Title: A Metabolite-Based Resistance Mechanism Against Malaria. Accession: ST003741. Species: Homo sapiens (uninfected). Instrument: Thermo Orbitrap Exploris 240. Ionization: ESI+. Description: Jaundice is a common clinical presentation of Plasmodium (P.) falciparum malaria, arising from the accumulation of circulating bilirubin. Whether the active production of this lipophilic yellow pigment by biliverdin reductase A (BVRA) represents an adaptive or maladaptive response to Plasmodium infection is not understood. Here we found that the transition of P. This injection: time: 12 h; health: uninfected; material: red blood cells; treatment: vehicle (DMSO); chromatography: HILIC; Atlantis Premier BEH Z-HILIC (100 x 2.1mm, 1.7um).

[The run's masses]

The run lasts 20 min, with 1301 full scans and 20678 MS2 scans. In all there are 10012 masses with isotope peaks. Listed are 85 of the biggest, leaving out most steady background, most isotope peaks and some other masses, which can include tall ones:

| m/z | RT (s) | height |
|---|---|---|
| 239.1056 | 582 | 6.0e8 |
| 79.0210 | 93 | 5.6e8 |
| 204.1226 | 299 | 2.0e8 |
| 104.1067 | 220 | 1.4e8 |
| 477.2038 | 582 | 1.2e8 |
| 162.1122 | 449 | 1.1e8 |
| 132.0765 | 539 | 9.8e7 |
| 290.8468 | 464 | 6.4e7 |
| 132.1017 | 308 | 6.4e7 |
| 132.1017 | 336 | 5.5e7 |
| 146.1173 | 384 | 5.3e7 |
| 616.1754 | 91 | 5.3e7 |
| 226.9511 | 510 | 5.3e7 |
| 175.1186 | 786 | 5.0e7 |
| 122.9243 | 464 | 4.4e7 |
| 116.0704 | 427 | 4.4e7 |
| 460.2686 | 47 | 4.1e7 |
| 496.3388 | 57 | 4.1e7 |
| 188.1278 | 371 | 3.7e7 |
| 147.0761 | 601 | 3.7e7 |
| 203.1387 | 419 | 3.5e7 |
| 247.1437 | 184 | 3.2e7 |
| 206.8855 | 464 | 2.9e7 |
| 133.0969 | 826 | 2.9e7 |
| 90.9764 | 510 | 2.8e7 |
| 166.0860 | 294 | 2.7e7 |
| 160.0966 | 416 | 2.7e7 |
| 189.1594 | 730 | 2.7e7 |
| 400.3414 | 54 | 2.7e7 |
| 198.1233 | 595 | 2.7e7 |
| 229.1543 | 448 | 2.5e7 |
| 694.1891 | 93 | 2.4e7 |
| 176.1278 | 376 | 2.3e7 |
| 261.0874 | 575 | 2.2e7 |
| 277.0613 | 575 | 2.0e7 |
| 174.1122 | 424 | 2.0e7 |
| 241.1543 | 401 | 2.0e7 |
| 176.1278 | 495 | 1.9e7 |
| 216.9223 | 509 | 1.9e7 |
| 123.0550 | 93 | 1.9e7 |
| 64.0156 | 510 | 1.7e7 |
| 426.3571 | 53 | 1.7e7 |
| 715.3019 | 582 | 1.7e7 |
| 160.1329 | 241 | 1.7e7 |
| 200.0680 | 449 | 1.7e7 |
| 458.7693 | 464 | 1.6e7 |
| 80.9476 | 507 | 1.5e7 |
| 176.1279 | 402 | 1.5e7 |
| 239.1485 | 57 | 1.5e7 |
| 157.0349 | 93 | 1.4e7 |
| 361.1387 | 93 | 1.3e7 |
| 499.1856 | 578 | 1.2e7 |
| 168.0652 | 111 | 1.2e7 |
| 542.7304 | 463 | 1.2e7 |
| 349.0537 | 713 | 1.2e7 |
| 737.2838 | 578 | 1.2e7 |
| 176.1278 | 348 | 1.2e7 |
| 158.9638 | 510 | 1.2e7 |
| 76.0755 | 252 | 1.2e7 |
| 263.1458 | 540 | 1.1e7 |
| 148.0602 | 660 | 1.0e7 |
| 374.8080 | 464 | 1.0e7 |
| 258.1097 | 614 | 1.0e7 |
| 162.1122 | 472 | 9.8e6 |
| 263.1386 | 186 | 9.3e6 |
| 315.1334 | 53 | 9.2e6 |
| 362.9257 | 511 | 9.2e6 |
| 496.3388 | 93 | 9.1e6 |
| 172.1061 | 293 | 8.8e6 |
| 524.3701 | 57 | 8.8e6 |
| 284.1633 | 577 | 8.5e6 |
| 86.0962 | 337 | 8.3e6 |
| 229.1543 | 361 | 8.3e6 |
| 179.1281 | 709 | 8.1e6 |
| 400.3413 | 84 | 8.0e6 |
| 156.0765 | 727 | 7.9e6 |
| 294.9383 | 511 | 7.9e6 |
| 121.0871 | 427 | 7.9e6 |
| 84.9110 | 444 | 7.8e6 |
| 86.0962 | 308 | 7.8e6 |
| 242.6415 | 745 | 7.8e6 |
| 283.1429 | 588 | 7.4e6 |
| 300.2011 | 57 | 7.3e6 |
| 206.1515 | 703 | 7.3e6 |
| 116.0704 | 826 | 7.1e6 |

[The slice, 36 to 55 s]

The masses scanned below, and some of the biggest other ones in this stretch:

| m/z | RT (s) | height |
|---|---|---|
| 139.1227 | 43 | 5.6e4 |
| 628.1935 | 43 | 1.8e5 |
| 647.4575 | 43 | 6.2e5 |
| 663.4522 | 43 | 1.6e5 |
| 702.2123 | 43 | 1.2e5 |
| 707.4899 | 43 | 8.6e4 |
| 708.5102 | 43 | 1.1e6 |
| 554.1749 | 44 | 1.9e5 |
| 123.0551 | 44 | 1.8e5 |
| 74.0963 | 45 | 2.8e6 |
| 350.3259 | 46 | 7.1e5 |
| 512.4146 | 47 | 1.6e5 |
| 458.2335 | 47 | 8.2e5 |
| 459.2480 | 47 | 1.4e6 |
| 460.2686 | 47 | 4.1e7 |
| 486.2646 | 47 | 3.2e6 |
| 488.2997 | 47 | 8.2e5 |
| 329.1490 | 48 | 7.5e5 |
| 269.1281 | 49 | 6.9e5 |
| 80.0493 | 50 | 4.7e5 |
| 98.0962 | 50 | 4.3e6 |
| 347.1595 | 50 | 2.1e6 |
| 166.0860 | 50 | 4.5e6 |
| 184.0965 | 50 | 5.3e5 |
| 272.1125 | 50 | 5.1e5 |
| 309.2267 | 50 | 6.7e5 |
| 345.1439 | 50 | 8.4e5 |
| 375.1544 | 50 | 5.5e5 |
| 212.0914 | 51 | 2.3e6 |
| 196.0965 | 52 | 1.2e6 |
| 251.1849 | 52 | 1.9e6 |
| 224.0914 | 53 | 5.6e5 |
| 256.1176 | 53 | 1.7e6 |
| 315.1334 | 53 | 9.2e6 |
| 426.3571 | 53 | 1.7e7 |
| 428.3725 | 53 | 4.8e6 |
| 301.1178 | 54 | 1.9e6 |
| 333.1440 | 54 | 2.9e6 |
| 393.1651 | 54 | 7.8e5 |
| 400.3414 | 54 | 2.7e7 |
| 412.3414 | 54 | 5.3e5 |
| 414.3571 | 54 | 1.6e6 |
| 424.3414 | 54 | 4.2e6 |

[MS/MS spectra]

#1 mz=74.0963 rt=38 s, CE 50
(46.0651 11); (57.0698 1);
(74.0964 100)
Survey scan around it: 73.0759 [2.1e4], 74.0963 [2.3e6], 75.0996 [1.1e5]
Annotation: Neutral losses: C2H4 to 46.0651. Peaks explained: 57.0698 C4H9+, 46.0651 C2H8N+. Ion formula C4H12N+; adduct and structure open. Possibly formed in the source.

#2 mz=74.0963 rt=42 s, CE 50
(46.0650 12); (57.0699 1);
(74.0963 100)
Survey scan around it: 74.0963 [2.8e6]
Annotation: Neutral losses: C2H4 to 46.0650. Peaks explained: 57.0699 C4H9+, 46.0650 C2H8N+. Ion formula C4H12N+; adduct and structure open. Class: Organonitrogen compounds. Possibly formed in the source.

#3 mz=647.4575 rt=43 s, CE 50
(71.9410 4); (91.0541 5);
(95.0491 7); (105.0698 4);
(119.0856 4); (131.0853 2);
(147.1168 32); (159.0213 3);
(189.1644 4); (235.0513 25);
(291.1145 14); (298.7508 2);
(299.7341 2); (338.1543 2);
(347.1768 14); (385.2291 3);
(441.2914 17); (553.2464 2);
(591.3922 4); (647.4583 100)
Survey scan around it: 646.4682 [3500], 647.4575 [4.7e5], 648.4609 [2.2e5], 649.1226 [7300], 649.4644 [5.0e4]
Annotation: Assigned ions: 347.1768 C20H28O3P+, 291.1145 C16H20O3P+, 235.0513 C12H12O3P+, 147.1168 C11H15+, 119.0856 C9H11+, 91.0541 C7H7+. [M+H]+ of C42H63O3P; best candidate, uncertain: Irgafos 168, CC(C)(C)c1ccc(OP(Oc2ccc(C(C)(C)C)cc2C(C)(C)C)Oc2ccc(C(C)(C)C)cc2C(C)(C)C)c(C(C)(C)C)c1.
Chance of each structure for C42H63O3P [M+H]+: Irgafos 168, CC(C)(C)c1ccc(OP(Oc2ccc(C(C)(C)C)cc2C(C)(C)C)Oc2ccc(C(C)(C)C)cc2C(C)(C)C)c(C(C)(C)C)c1: 0.59 | tris(3,5-ditert-butylphenyl) phosphite, CC(C)(C)c1cc(OP(Oc2cc(C(C)(C)C)cc(C(C)(C)C)c2)Oc2cc(C(C)(C)C)cc(C(C)(C)C)c2)cc(C(C)(C)C)c1: 0.03 | tris(2,5-ditert-butylphenyl) phosphite, CC(C)(C)c1ccc(C(C)(C)C)c(OP(Oc2cc(C(C)(C)C)ccc2C(C)(C)C)Oc2cc(C(C)(C)C)ccc2C(C)(C)C)c1: 0.03 | none of these: 0.35

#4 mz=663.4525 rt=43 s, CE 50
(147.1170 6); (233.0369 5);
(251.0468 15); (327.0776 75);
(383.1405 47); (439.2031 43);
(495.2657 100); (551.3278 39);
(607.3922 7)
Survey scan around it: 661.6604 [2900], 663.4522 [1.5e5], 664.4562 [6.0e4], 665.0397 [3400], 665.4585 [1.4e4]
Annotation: Assigned product ions: 495.2657 C30H40O4P+, 327.0776 C18H16O4P+. [M+H]+ of C42H63O4P; probably Tris(2,4-di-tert-butylphenyl)phosphate, CC(C)(C)c1ccc(OP(=O)(Oc2ccc(C(C)(C)C)cc2C(C)(C)C)Oc2ccc(C(C)(C)C)cc2C(C)(C)C)c(C(C)(C)C)c1 or a near isomer.
Chance of each structure for C42H63O4P [M+H]+: Tris(2,4-di-tert-butylphenyl)phosphate, CC(C)(C)c1ccc(OP(=O)(Oc2ccc(C(C)(C)C)cc2C(C)(C)C)Oc2ccc(C(C)(C)C)cc2C(C)(C)C)c(C(C)(C)C)c1: 0.46 | tris(3,5-ditert-butylphenyl) phosphate, CC(C)(C)c1cc(OP(=O)(Oc2cc(C(C)(C)C)cc(C(C)(C)C)c2)Oc2cc(C(C)(C)C)cc(C(C)(C)C)c2)cc(C(C)(C)C)c1: 0.05 | tris[2-(2,4,4-trimethylpentan-2-yl)phenyl] phosphate, CC(C)(C)CC(C)(C)c1ccccc1OP(=O)(Oc1ccccc1C(C)(C)CC(C)(C)C)Oc1ccccc1C(C)(C)CC(C)(C)C: 0.05 | none of these: 0.44

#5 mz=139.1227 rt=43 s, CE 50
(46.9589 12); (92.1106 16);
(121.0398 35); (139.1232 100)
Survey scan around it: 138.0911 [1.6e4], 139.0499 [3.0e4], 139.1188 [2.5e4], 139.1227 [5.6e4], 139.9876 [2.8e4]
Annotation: Best ion formula, uncertain: C8H15N2+. The spectrum may be mixed.

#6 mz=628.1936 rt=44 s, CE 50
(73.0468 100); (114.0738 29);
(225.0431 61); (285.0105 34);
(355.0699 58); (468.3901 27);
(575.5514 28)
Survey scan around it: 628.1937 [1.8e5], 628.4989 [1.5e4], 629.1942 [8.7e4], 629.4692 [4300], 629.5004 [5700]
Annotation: Likely siloxane background ion.

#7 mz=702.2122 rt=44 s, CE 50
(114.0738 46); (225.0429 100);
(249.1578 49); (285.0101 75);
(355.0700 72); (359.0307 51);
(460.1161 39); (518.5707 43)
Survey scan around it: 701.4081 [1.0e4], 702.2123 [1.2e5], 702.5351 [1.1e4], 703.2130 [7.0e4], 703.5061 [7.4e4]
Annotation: Likely siloxane background ion. A better scan would help confirm this.

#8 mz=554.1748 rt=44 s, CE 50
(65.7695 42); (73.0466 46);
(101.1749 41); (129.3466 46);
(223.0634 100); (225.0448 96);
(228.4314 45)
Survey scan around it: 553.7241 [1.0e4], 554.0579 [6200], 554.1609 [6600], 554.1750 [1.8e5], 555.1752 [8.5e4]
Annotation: Likely siloxane background ion.

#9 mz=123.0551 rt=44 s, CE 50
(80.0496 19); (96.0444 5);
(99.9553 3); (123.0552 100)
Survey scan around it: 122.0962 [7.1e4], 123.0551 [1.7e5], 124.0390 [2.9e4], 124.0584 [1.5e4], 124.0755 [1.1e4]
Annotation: Neutral losses: HCN to 96.0444, HNCO to 80.0496. Fragments: 96.0444 C5H6NO+, 80.0496 C5H6N+. [M+H]+ of C6H6N2O; best candidate, uncertain: Nicotinamide, NC(=O)c1cccnc1.
Chance of each structure for C6H6N2O [M+H]+: Nicotinamide, NC(=O)c1cccnc1: 0.60 | Isonicotinamide, NC(=O)c1ccncc1: 0.17 | none of these: 0.23

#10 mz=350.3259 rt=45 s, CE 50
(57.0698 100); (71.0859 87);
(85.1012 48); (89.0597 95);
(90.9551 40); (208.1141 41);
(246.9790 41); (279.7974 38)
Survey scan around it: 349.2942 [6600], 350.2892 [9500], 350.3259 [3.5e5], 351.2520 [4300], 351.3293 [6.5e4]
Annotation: Peaks explained: 85.1012 C6H13+, 71.0859 C5H11+, 57.0698 C4H9+. [M+NH4]+ of C19H40O4; probably 2-[2-(2-tridecoxyethoxy)ethoxy]ethanol, CCCCCCCCCCCCCOCCOCCOCCO or a near isomer.

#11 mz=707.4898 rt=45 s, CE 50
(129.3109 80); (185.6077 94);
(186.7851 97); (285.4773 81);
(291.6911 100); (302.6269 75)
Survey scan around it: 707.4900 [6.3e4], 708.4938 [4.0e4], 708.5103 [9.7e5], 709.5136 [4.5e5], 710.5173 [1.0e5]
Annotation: Best ion formula, uncertain: C35H72NaO12+. Another ion of the same compound would help confirm this. Much of the strong signal is not assigned to this ion.

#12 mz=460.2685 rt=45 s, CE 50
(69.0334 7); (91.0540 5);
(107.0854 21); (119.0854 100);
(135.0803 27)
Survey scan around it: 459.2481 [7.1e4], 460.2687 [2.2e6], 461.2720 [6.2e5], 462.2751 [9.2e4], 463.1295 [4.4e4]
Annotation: Best ion formula, uncertain: C26H38NO6+. A better scan would help confirm this.

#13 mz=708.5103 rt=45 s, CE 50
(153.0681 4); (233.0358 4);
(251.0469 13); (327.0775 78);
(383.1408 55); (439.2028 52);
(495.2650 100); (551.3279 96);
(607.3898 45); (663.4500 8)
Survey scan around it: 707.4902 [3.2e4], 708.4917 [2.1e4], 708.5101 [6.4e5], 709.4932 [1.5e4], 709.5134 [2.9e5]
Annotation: Formula candidates: C44H71NO4P+ 0.39.

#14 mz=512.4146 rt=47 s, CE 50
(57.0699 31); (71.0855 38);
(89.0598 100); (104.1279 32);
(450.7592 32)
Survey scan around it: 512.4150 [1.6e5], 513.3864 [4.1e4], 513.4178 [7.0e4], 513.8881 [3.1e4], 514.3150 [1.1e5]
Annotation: Fragments: 89.0598 C4H9O2+, 71.0855 C5H11+. Tentatively Dodecylheptaglycol, CCCCCCCCCCCCOCCOCCOCCOCCOCCOCCOCCO or a related isomer (C26H54O8, [M+NH4]+).
Chance of each structure for C26H54O8 [M+NH4]+: Dodecylheptaglycol, CCCCCCCCCCCCOCCOCCOCCOCCOCCOCCOCCO: 0.37 | CCCCCCCCOCCOCCOCCOCCOCCOCCOCCOCCCC: 0.04 | none of these: 0.59

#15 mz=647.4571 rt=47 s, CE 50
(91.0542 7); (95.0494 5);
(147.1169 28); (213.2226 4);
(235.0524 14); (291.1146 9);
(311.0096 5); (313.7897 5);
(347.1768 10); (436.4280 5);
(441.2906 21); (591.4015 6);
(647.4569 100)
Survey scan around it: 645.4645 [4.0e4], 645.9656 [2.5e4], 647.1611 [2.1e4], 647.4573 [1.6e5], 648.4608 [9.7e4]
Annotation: Peaks explained: 235.0524 C12H12O3P+, 147.1169 C11H15+. [M+H]+ of C42H63O3P; best candidate, uncertain: Irgafos 168, CC(C)(C)c1ccc(OP(Oc2ccc(C(C)(C)C)cc2C(C)(C)C)Oc2ccc(C(C)(C)C)cc2C(C)(C)C)c(C(C)(C)C)c1.
Chance of each structure for C42H63O3P [M+H]+: Irgafos 168, CC(C)(C)c1ccc(OP(Oc2ccc(C(C)(C)C)cc2C(C)(C)C)Oc2ccc(C(C)(C)C)cc2C(C)(C)C)c(C(C)(C)C)c1: 0.59 | tris(3,5-ditert-butylphenyl) phosphite, CC(C)(C)c1cc(OP(Oc2cc(C(C)(C)C)cc(C(C)(C)C)c2)Oc2cc(C(C)(C)C)cc(C(C)(C)C)c2)cc(C(C)(C)C)c1: 0.04 | none of these: 0.37

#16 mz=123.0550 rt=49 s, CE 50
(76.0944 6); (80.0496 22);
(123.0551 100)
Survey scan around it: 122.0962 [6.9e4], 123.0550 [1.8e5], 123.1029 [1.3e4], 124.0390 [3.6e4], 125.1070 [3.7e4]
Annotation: Neutral losses: HNCO to 80.0496. Ion C6H7N2O+, likely [M+H]+ of C6H6N2O; structure open. A better scan would help confirm this.
Chance of each structure for C6H6N2O [M+H]+: Nicotinamide, NC(=O)c1cccnc1: 0.39 | Isonicotinamide, NC(=O)c1ccncc1: 0.09 | 4H-pyrrolo[1,2-e][1,2,5]oxadiazine, C1=NOc2cccn2C1: 0.05 | none of these: 0.47

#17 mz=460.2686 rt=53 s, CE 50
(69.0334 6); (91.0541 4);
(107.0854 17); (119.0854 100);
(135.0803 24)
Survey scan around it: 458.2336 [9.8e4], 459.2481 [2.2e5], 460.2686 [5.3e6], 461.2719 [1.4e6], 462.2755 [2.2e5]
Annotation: Best ion formula, uncertain: C26H38NO6+. A better scan would help confirm this.

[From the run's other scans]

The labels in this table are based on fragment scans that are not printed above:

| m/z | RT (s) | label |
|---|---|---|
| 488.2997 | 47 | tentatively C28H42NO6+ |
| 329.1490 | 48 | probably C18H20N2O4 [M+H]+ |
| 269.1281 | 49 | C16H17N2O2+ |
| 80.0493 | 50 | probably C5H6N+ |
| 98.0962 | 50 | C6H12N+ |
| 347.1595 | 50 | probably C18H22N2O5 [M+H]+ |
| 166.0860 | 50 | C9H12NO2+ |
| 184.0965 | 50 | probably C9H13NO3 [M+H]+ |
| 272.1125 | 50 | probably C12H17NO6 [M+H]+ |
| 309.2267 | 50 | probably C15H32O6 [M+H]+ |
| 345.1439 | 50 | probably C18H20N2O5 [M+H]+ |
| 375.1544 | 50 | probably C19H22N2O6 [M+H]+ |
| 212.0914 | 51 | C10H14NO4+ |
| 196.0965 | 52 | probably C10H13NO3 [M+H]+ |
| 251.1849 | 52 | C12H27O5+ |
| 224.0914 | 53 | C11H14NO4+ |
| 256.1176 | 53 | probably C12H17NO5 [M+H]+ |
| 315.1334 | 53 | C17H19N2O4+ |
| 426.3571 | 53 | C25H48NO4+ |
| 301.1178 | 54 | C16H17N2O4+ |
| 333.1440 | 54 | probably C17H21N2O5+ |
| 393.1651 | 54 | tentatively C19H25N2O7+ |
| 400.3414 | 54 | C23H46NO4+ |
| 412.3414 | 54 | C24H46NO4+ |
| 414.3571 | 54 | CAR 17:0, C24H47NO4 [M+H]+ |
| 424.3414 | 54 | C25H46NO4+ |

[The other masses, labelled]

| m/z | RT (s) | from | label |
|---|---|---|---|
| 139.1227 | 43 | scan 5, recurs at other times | tentatively C8H15N2+ (the spectrum may be mixed) (perhaps background, or a peak's tail) |
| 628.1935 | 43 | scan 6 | probably a siloxane background ion |
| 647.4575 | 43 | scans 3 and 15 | tentatively Irgafos 168, C42H63O3P [M+H]+, usually a lab contaminant |
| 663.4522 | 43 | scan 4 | likely Tris(2,4-di-tert-butylphenyl)phosphate or an isomer, C42H63O4P [M+H]+, usually a lab contaminant |
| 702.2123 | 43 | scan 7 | probably a siloxane background ion |
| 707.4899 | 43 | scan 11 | tentatively C35H72NaO12+ (the spectrum may be mixed) |
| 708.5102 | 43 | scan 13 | not assigned |
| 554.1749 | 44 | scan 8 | probably a siloxane background ion |
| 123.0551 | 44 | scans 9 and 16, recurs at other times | tentatively Nicotinamide, C6H6N2O [M+H]+ (perhaps background, or a peak's tail) |
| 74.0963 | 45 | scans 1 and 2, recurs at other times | C4H12N+ (perhaps background, or a peak's tail) |
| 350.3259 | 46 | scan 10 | likely 2-[2-(2-tridecoxyethoxy)ethoxy]ethanol or an isomer, C19H40O4 [M+NH4]+, usually a lab contaminant |
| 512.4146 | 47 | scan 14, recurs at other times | tentatively Dodecylheptaglycol or an isomer, C26H54O8 [M+NH4]+, usually a lab contaminant (perhaps background, or a peak's tail) |
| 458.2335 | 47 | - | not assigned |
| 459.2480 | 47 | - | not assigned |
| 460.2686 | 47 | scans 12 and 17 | tentatively C26H38NO6+ |
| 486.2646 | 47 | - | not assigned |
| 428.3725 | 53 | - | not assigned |